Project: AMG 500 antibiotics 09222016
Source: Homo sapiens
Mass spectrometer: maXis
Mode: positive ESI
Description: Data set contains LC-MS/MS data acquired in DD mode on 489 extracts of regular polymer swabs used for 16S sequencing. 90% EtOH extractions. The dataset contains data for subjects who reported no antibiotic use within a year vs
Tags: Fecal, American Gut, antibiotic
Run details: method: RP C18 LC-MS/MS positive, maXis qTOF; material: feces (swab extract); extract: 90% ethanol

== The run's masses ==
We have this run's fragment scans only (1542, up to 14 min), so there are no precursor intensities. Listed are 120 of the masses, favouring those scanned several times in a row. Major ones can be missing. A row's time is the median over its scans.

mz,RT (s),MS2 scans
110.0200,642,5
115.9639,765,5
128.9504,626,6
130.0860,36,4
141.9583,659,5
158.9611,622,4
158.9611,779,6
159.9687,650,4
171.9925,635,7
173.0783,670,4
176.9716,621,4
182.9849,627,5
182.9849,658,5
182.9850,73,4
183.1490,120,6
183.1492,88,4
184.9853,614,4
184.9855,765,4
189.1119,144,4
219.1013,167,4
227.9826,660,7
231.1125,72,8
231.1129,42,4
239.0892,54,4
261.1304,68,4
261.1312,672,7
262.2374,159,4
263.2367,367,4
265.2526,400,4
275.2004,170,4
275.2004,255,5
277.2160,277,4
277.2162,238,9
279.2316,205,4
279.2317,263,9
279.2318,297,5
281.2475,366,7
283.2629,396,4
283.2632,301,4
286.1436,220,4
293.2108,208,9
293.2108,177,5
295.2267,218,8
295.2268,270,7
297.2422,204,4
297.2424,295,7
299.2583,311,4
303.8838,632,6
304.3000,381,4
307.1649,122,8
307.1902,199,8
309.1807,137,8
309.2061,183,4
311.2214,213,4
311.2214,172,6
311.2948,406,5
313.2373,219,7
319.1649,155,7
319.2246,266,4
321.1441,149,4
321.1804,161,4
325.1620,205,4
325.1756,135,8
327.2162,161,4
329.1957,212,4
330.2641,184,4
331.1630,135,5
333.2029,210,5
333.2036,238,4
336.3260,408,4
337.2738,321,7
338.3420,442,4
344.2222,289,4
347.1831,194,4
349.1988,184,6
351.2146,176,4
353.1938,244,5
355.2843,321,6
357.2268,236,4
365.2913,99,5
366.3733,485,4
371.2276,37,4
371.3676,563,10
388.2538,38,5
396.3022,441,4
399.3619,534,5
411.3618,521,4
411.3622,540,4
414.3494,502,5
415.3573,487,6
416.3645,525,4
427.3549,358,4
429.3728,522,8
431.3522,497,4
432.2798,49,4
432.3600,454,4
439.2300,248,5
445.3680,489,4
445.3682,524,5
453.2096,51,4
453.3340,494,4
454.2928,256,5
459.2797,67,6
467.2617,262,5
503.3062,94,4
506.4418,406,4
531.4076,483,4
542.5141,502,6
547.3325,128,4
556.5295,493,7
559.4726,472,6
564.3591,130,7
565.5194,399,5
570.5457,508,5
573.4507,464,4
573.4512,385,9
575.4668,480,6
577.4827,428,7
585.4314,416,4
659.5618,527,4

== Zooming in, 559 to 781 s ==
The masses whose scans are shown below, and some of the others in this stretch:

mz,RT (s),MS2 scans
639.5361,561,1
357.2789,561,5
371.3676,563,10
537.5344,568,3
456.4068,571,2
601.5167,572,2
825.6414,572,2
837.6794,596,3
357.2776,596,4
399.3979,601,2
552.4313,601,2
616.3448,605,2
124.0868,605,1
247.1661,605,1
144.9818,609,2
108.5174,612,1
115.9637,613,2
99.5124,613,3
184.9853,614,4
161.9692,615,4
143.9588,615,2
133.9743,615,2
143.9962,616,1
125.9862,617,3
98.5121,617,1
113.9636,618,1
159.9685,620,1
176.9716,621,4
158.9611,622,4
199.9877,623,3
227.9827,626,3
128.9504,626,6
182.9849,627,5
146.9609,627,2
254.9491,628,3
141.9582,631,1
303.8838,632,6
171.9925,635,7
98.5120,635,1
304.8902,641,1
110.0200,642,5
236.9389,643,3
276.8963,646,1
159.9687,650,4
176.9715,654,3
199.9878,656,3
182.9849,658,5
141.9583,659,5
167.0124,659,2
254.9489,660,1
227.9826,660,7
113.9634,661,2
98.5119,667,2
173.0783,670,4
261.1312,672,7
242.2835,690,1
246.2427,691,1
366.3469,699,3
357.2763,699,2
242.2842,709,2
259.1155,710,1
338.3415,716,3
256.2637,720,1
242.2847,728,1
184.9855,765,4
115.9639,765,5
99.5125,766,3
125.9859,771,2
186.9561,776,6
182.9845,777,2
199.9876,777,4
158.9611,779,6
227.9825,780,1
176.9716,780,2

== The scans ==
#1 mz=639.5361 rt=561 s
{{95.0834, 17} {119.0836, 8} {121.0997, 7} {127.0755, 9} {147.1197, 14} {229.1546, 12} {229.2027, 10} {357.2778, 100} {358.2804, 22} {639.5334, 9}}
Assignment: Fragment formulas: 357.2778 C24H37O2+, 127.0755 C7H11O2+. Ion formula probably C42H71O4+. Confidence 0.58.

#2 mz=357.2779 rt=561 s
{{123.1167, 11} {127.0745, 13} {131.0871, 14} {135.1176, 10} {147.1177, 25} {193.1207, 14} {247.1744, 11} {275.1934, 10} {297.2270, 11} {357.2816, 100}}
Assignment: Small ions: 123.1167 C9H15+.

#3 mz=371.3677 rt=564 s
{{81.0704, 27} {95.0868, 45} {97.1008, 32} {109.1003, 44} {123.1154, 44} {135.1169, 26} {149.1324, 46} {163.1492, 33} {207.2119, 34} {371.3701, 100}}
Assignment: Small ions: 149.1324 C11H17+, 135.1169 C10H15+, 109.1003 C8H13+, 97.1008 C7H13+, 81.0704 C6H9+.

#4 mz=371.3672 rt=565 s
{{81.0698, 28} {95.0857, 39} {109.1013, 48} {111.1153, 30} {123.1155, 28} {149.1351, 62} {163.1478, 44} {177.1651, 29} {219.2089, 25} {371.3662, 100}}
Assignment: Composition C27H47+; not identified further. This scan alone may not settle the call.

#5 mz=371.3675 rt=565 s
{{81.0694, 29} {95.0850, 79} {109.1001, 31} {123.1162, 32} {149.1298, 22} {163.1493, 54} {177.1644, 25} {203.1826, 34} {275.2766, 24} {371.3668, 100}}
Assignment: Ion formula probably C27H47+. Confidence 0.81.

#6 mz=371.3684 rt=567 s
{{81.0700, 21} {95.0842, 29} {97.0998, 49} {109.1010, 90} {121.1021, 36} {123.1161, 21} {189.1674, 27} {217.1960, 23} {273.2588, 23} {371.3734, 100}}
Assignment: Small ions: 123.1161 C9H15+, 109.1010 C8H13+, 81.0700 C6H9+.

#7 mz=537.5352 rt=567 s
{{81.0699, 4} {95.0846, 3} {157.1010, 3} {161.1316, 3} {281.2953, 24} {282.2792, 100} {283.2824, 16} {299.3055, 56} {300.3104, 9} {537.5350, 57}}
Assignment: Tentatively N-[2-(hexadecanoylamino)ethyl]hexadecanamide, CCCCCCCCCCCCCCCC(=O)NCCNC(=O)CCCCCCCCCCCCCCC or a related isomer (C34H68N2O2, [M+H]+). Confidence 0.66.

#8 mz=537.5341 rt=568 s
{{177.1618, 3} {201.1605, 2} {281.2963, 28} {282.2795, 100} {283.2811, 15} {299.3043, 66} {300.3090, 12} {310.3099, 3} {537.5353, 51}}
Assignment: Assigned ions: 299.3043 C18H39N2O+, 282.2795 C18H36NO+. Tentatively N-[2-(hexadecanoylamino)ethyl]hexadecanamide, CCCCCCCCCCCCCCCC(=O)NCCNC(=O)CCCCCCCCCCCCCCC or a related isomer (C34H68N2O2, [M+H]+). Confidence 0.66.

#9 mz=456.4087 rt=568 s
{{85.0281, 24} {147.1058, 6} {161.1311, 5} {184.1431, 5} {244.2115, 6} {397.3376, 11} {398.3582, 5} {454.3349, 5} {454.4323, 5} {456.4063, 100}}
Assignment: Small ions: 85.0281 C4H5O2+.

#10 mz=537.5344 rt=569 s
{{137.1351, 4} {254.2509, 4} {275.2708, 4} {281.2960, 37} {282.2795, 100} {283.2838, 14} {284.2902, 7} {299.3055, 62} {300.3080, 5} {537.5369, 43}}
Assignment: Tentatively N-[2-(hexadecanoylamino)ethyl]hexadecanamide, CCCCCCCCCCCCCCCC(=O)NCCNC(=O)CCCCCCCCCCCCCCC or a related isomer (C34H68N2O2, [M+H]+). Confidence 0.63. Class: Fatty Acyls. This scan alone may not settle the call.

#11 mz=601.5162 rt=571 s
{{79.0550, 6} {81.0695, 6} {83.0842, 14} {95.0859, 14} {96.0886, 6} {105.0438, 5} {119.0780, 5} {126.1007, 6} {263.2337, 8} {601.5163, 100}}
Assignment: Ion formula probably C39H69O4+. This scan alone may not settle the call.

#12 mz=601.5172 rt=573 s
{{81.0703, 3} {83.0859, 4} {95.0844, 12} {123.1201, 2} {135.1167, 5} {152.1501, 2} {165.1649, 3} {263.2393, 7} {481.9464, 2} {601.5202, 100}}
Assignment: Fragments: 135.1167 C10H15+, 95.0844 C7H11+, 83.0859 C6H11+, 81.0703 C6H9+. Ion formula probably C39H69O4+.

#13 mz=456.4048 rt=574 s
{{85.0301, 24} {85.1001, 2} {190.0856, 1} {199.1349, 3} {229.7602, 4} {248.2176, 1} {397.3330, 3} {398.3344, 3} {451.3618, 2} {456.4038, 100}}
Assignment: Ion formula probably C27H54NO4+.

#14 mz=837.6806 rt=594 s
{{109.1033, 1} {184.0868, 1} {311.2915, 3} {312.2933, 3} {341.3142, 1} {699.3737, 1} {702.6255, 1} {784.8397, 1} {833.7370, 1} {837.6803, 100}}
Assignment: Ion formula probably C48H94NaO9+. This ion alone may not settle the call.

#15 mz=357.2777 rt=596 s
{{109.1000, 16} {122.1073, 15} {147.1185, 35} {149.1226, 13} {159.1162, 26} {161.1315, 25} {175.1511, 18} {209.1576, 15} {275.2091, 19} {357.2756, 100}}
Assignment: Small ions: 161.1315 C12H17+, 159.1162 C12H15+.

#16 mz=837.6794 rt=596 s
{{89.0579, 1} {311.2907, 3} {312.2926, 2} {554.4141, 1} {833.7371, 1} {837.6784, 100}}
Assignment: Ion formula probably C48H94NaO9+. This ion alone may not settle the call.

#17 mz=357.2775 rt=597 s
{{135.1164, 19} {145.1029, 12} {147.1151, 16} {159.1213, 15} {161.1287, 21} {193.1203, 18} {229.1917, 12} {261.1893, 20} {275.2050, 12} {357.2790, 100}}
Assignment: Ion formula probably C24H37O2+. Much of the strong signal is not assigned to this ion.

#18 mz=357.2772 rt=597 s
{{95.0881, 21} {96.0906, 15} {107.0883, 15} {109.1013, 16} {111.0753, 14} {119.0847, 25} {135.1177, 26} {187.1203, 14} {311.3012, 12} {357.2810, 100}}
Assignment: Small ions: 119.0847 C9H11+, 109.1013 C8H13+.

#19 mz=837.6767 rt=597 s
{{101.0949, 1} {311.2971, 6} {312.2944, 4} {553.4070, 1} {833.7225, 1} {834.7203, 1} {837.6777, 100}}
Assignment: Ion formula probably C48H94NaO9+. This ion alone may not settle the call.

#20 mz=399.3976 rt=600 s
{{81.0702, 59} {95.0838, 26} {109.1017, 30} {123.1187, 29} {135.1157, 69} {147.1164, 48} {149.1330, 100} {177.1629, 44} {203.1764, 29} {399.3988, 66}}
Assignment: Fragment formulas: 177.1629 C13H21+, 149.1330 C11H17+, 147.1164 C11H15+, 135.1157 C10H15+, 109.1017 C8H13+, 81.0702 C6H9+. Ion formula probably C29H51+. Confidence 0.57.
Chance of each structure for C29H50 [M+H]+: CC(C)CCCC(C)C1=C2CCC3C(CCC4(C)C3CCCC4(C)C)C2(C)CC1 (0.09) | CCC(CCC(C)C1=C2CCC3C4CCCCC4(C)CCC3C2(C)CC1)C(C)C (0.06) | CC(C)CCCC(C)C1CCC2C3CC=C4C(C)(C)CCCC4(C)C3CCC12C (0.05) | CCC(CCC(C)C1CCC2=C3CCC4CCCCC4(C)C3CCC21C)C(C)C (0.04) | CCC(CCC(C)C1CCC2C3CC=C4CCCCC4(C)C3CCC12C)C(C)C (0.03) | other (0.73)

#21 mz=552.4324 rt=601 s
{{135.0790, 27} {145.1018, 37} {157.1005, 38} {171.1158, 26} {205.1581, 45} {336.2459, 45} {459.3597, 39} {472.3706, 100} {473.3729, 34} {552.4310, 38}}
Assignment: Small ions: 171.1158 C13H15+, 157.1005 C12H13+.

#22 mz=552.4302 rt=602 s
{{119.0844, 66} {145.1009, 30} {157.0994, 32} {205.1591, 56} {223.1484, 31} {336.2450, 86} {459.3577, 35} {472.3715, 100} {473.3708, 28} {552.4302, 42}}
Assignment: Small ions: 145.1009 C11H13+.

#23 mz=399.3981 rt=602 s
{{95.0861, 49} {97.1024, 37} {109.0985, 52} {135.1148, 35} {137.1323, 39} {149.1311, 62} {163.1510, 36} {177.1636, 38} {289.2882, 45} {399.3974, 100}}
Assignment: Ion formula probably C29H51+. This scan alone may not settle the call.

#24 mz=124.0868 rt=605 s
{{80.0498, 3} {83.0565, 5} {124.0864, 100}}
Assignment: Composition C6H10N3+; not identified further. This scan alone may not settle the call.

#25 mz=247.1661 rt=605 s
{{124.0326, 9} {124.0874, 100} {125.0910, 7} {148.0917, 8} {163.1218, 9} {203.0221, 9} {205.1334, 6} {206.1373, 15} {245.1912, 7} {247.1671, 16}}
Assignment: Ion formula probably C12H19N6+. This scan alone may not settle the call. Confidence 0.90.

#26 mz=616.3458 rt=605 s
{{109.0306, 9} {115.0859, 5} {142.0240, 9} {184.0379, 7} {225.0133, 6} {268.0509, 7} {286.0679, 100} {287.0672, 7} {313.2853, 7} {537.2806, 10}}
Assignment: Ion C27H55NO12P+, likely [M+H]+ of C27H54NO12P; structure open. This scan alone may not settle the call. Confidence 0.74.

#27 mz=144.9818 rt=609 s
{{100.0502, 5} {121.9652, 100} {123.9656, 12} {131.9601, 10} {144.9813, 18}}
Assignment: Likely inorganic or metal-containing ion. Confidence 0.80.

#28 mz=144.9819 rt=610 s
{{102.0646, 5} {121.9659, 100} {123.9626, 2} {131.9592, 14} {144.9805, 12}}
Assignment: Likely inorganic or metal-containing ion. Confidence 0.80.

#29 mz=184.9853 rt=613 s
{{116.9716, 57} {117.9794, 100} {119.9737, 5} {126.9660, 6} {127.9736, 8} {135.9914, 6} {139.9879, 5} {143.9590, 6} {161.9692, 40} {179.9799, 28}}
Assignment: Likely inorganic or metal-containing ion. Confidence 0.80.

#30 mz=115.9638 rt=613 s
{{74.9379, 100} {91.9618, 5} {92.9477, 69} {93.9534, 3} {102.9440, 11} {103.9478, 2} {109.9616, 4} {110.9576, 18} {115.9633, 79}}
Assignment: Likely inorganic or metal-containing ion. Confidence 0.80.

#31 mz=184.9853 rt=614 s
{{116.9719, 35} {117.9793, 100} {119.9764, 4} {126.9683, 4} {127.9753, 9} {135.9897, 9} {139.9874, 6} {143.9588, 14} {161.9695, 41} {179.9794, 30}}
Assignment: Likely inorganic or metal-containing ion. Confidence 0.80.

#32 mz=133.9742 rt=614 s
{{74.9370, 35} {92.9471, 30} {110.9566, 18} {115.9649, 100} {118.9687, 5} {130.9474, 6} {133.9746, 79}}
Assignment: Likely inorganic or metal-containing ion. Confidence 0.80.

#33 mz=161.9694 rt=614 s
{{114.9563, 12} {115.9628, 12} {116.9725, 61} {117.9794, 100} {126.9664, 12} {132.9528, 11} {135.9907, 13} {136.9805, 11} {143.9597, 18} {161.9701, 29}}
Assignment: Likely inorganic or metal-containing ion. Confidence 0.80.

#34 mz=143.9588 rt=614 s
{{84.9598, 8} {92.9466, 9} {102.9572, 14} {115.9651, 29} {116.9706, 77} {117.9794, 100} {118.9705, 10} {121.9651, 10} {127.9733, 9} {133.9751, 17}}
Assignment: Likely inorganic or metal-containing ion. Confidence 0.80.

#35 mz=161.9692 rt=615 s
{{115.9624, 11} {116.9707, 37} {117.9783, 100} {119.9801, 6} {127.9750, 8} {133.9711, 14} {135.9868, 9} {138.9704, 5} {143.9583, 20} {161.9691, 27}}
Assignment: Likely inorganic or metal-containing ion. Confidence 0.80.

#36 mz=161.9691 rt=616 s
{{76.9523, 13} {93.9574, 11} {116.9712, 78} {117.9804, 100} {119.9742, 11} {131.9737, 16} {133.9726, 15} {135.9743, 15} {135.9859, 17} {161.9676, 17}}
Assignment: Likely inorganic or metal-containing ion. Confidence 0.80.

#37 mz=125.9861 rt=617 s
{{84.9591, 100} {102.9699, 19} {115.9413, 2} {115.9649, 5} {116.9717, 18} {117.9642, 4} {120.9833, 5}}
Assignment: Likely inorganic or metal-containing ion. Confidence 0.80.

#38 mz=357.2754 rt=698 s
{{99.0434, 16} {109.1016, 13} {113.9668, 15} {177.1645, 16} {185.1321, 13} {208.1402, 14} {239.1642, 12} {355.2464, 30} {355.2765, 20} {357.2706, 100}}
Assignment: Small ions: 109.1016 C8H13+.

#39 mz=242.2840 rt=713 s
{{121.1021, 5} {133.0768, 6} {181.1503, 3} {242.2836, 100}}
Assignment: Composition C16H36N+; not identified further.

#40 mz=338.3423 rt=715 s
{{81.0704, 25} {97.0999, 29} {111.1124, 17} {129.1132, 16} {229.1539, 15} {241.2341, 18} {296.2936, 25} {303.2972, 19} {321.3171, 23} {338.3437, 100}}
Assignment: Small ions: 129.1132 C5H13N4+, 81.0704 C6H9+.

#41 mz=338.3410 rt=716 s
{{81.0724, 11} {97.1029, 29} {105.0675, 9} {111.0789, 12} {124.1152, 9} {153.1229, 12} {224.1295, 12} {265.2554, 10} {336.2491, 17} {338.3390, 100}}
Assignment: Composition C22H44NO+; not identified further. This scan alone may not settle the call.

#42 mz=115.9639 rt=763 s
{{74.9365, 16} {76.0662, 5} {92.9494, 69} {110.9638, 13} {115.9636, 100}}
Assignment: Likely inorganic or metal-containing ion. Confidence 0.65.

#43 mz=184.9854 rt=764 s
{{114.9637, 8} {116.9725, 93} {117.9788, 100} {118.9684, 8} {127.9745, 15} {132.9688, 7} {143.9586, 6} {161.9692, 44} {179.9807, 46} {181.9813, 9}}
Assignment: Likely inorganic or metal-containing ion. Confidence 0.80.

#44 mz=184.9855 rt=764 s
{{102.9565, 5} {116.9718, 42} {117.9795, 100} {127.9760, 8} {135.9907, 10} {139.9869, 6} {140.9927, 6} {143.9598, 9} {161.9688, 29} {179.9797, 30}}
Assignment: Likely inorganic or metal-containing ion. Confidence 0.80.

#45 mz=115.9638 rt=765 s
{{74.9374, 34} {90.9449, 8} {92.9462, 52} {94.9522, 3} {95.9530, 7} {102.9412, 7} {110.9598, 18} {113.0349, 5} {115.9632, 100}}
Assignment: Likely inorganic or metal-containing ion. Confidence 0.80.

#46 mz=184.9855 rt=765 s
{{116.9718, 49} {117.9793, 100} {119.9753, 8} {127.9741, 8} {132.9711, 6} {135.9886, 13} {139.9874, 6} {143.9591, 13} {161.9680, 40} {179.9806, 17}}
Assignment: Likely inorganic or metal-containing ion. Confidence 0.80.

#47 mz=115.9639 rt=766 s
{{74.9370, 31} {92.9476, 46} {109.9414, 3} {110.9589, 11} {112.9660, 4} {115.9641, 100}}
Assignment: Likely inorganic or metal-containing ion. Confidence 0.80.

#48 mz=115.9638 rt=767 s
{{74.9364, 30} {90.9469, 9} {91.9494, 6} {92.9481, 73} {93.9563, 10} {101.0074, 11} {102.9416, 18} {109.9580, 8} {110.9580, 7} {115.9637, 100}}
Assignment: Likely inorganic or metal-containing ion. Confidence 0.80.

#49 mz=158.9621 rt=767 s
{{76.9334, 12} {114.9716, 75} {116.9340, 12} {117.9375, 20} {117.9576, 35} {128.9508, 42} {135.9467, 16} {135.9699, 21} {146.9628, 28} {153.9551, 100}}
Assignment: Likely salt cluster ion. Confidence 0.80.

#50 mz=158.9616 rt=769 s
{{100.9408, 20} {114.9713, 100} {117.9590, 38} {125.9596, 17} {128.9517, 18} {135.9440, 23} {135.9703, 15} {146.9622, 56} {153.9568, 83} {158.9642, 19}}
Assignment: Likely salt cluster ion. Confidence 0.80.

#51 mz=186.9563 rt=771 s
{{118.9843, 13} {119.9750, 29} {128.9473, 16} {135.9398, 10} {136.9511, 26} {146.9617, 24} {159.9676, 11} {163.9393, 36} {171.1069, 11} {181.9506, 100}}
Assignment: Likely inorganic or metal-containing ion. Confidence 0.80.

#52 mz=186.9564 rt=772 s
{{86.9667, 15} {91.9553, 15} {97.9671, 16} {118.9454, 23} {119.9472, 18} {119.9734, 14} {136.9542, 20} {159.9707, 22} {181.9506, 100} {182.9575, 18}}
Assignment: Likely inorganic or metal-containing ion. Confidence 0.65.

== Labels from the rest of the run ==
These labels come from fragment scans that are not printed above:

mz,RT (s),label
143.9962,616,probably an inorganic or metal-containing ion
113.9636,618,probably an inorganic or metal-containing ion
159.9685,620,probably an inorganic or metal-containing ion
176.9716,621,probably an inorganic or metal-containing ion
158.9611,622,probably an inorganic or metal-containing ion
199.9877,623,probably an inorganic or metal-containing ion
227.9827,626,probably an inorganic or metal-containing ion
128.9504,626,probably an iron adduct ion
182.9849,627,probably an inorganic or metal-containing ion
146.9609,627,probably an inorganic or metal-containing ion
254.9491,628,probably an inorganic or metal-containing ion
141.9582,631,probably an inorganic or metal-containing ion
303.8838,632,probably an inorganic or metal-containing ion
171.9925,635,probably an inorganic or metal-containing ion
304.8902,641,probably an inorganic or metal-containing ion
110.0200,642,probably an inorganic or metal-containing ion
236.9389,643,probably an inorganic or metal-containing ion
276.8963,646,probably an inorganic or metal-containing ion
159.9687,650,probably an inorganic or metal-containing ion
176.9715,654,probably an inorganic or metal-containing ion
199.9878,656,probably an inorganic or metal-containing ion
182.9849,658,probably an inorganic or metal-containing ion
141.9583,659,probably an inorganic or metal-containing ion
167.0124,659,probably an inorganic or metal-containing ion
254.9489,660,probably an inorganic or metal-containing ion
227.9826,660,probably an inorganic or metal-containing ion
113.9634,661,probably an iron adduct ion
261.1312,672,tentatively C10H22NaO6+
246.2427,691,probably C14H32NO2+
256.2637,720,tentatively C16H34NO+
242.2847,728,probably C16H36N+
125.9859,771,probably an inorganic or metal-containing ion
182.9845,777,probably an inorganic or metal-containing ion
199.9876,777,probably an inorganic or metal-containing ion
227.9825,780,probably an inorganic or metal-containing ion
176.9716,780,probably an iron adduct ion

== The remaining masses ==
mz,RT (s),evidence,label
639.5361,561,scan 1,tentatively C42H71O4+
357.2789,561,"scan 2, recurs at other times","not assigned (perhaps background, or a peak's tail)"
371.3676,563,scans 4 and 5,probably C27H47+
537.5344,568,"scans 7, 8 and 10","tentatively N-[2-(hexadecanoylamino)ethyl]hexadecanamide or an isomer, C34H68N2O2 [M+H]+, usually a lab contaminant"
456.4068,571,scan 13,tentatively C27H54NO4+
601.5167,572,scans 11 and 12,tentatively C39H69O4+
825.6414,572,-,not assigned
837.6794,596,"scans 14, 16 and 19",tentatively C48H94NaO9+
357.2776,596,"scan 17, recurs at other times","tentatively C24H37O2+ (the spectrum may be mixed) (perhaps background, or a peak's tail)"
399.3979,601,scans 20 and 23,tentatively C29H51+
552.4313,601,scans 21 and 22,not assigned
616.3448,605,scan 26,probably C27H54NO12P [M+H]+
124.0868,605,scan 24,probably C6H10N3+
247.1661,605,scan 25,tentatively C12H19N6+
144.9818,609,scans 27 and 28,probably an inorganic or metal-containing ion
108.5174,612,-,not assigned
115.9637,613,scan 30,probably an inorganic or metal-containing ion
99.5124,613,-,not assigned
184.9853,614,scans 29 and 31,probably an inorganic or metal-containing ion
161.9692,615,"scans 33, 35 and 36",probably an inorganic or metal-containing ion
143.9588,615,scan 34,probably an inorganic or metal-containing ion
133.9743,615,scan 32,probably an inorganic or metal-containing ion
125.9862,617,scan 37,probably an inorganic or metal-containing ion
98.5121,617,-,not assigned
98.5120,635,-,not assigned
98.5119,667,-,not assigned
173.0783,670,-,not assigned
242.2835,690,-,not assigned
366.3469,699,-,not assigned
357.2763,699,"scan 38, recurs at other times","not assigned (perhaps background, or a peak's tail)"
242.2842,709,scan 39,probably C16H36N+
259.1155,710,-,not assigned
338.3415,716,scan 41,probably C22H44NO+
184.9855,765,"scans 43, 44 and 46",probably an inorganic or metal-containing ion
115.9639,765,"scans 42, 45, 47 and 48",probably an inorganic or metal-containing ion
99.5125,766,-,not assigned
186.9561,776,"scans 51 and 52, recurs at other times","probably an inorganic or metal-containing ion (perhaps background, or a peak's tail)"
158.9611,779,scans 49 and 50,probably a salt cluster ion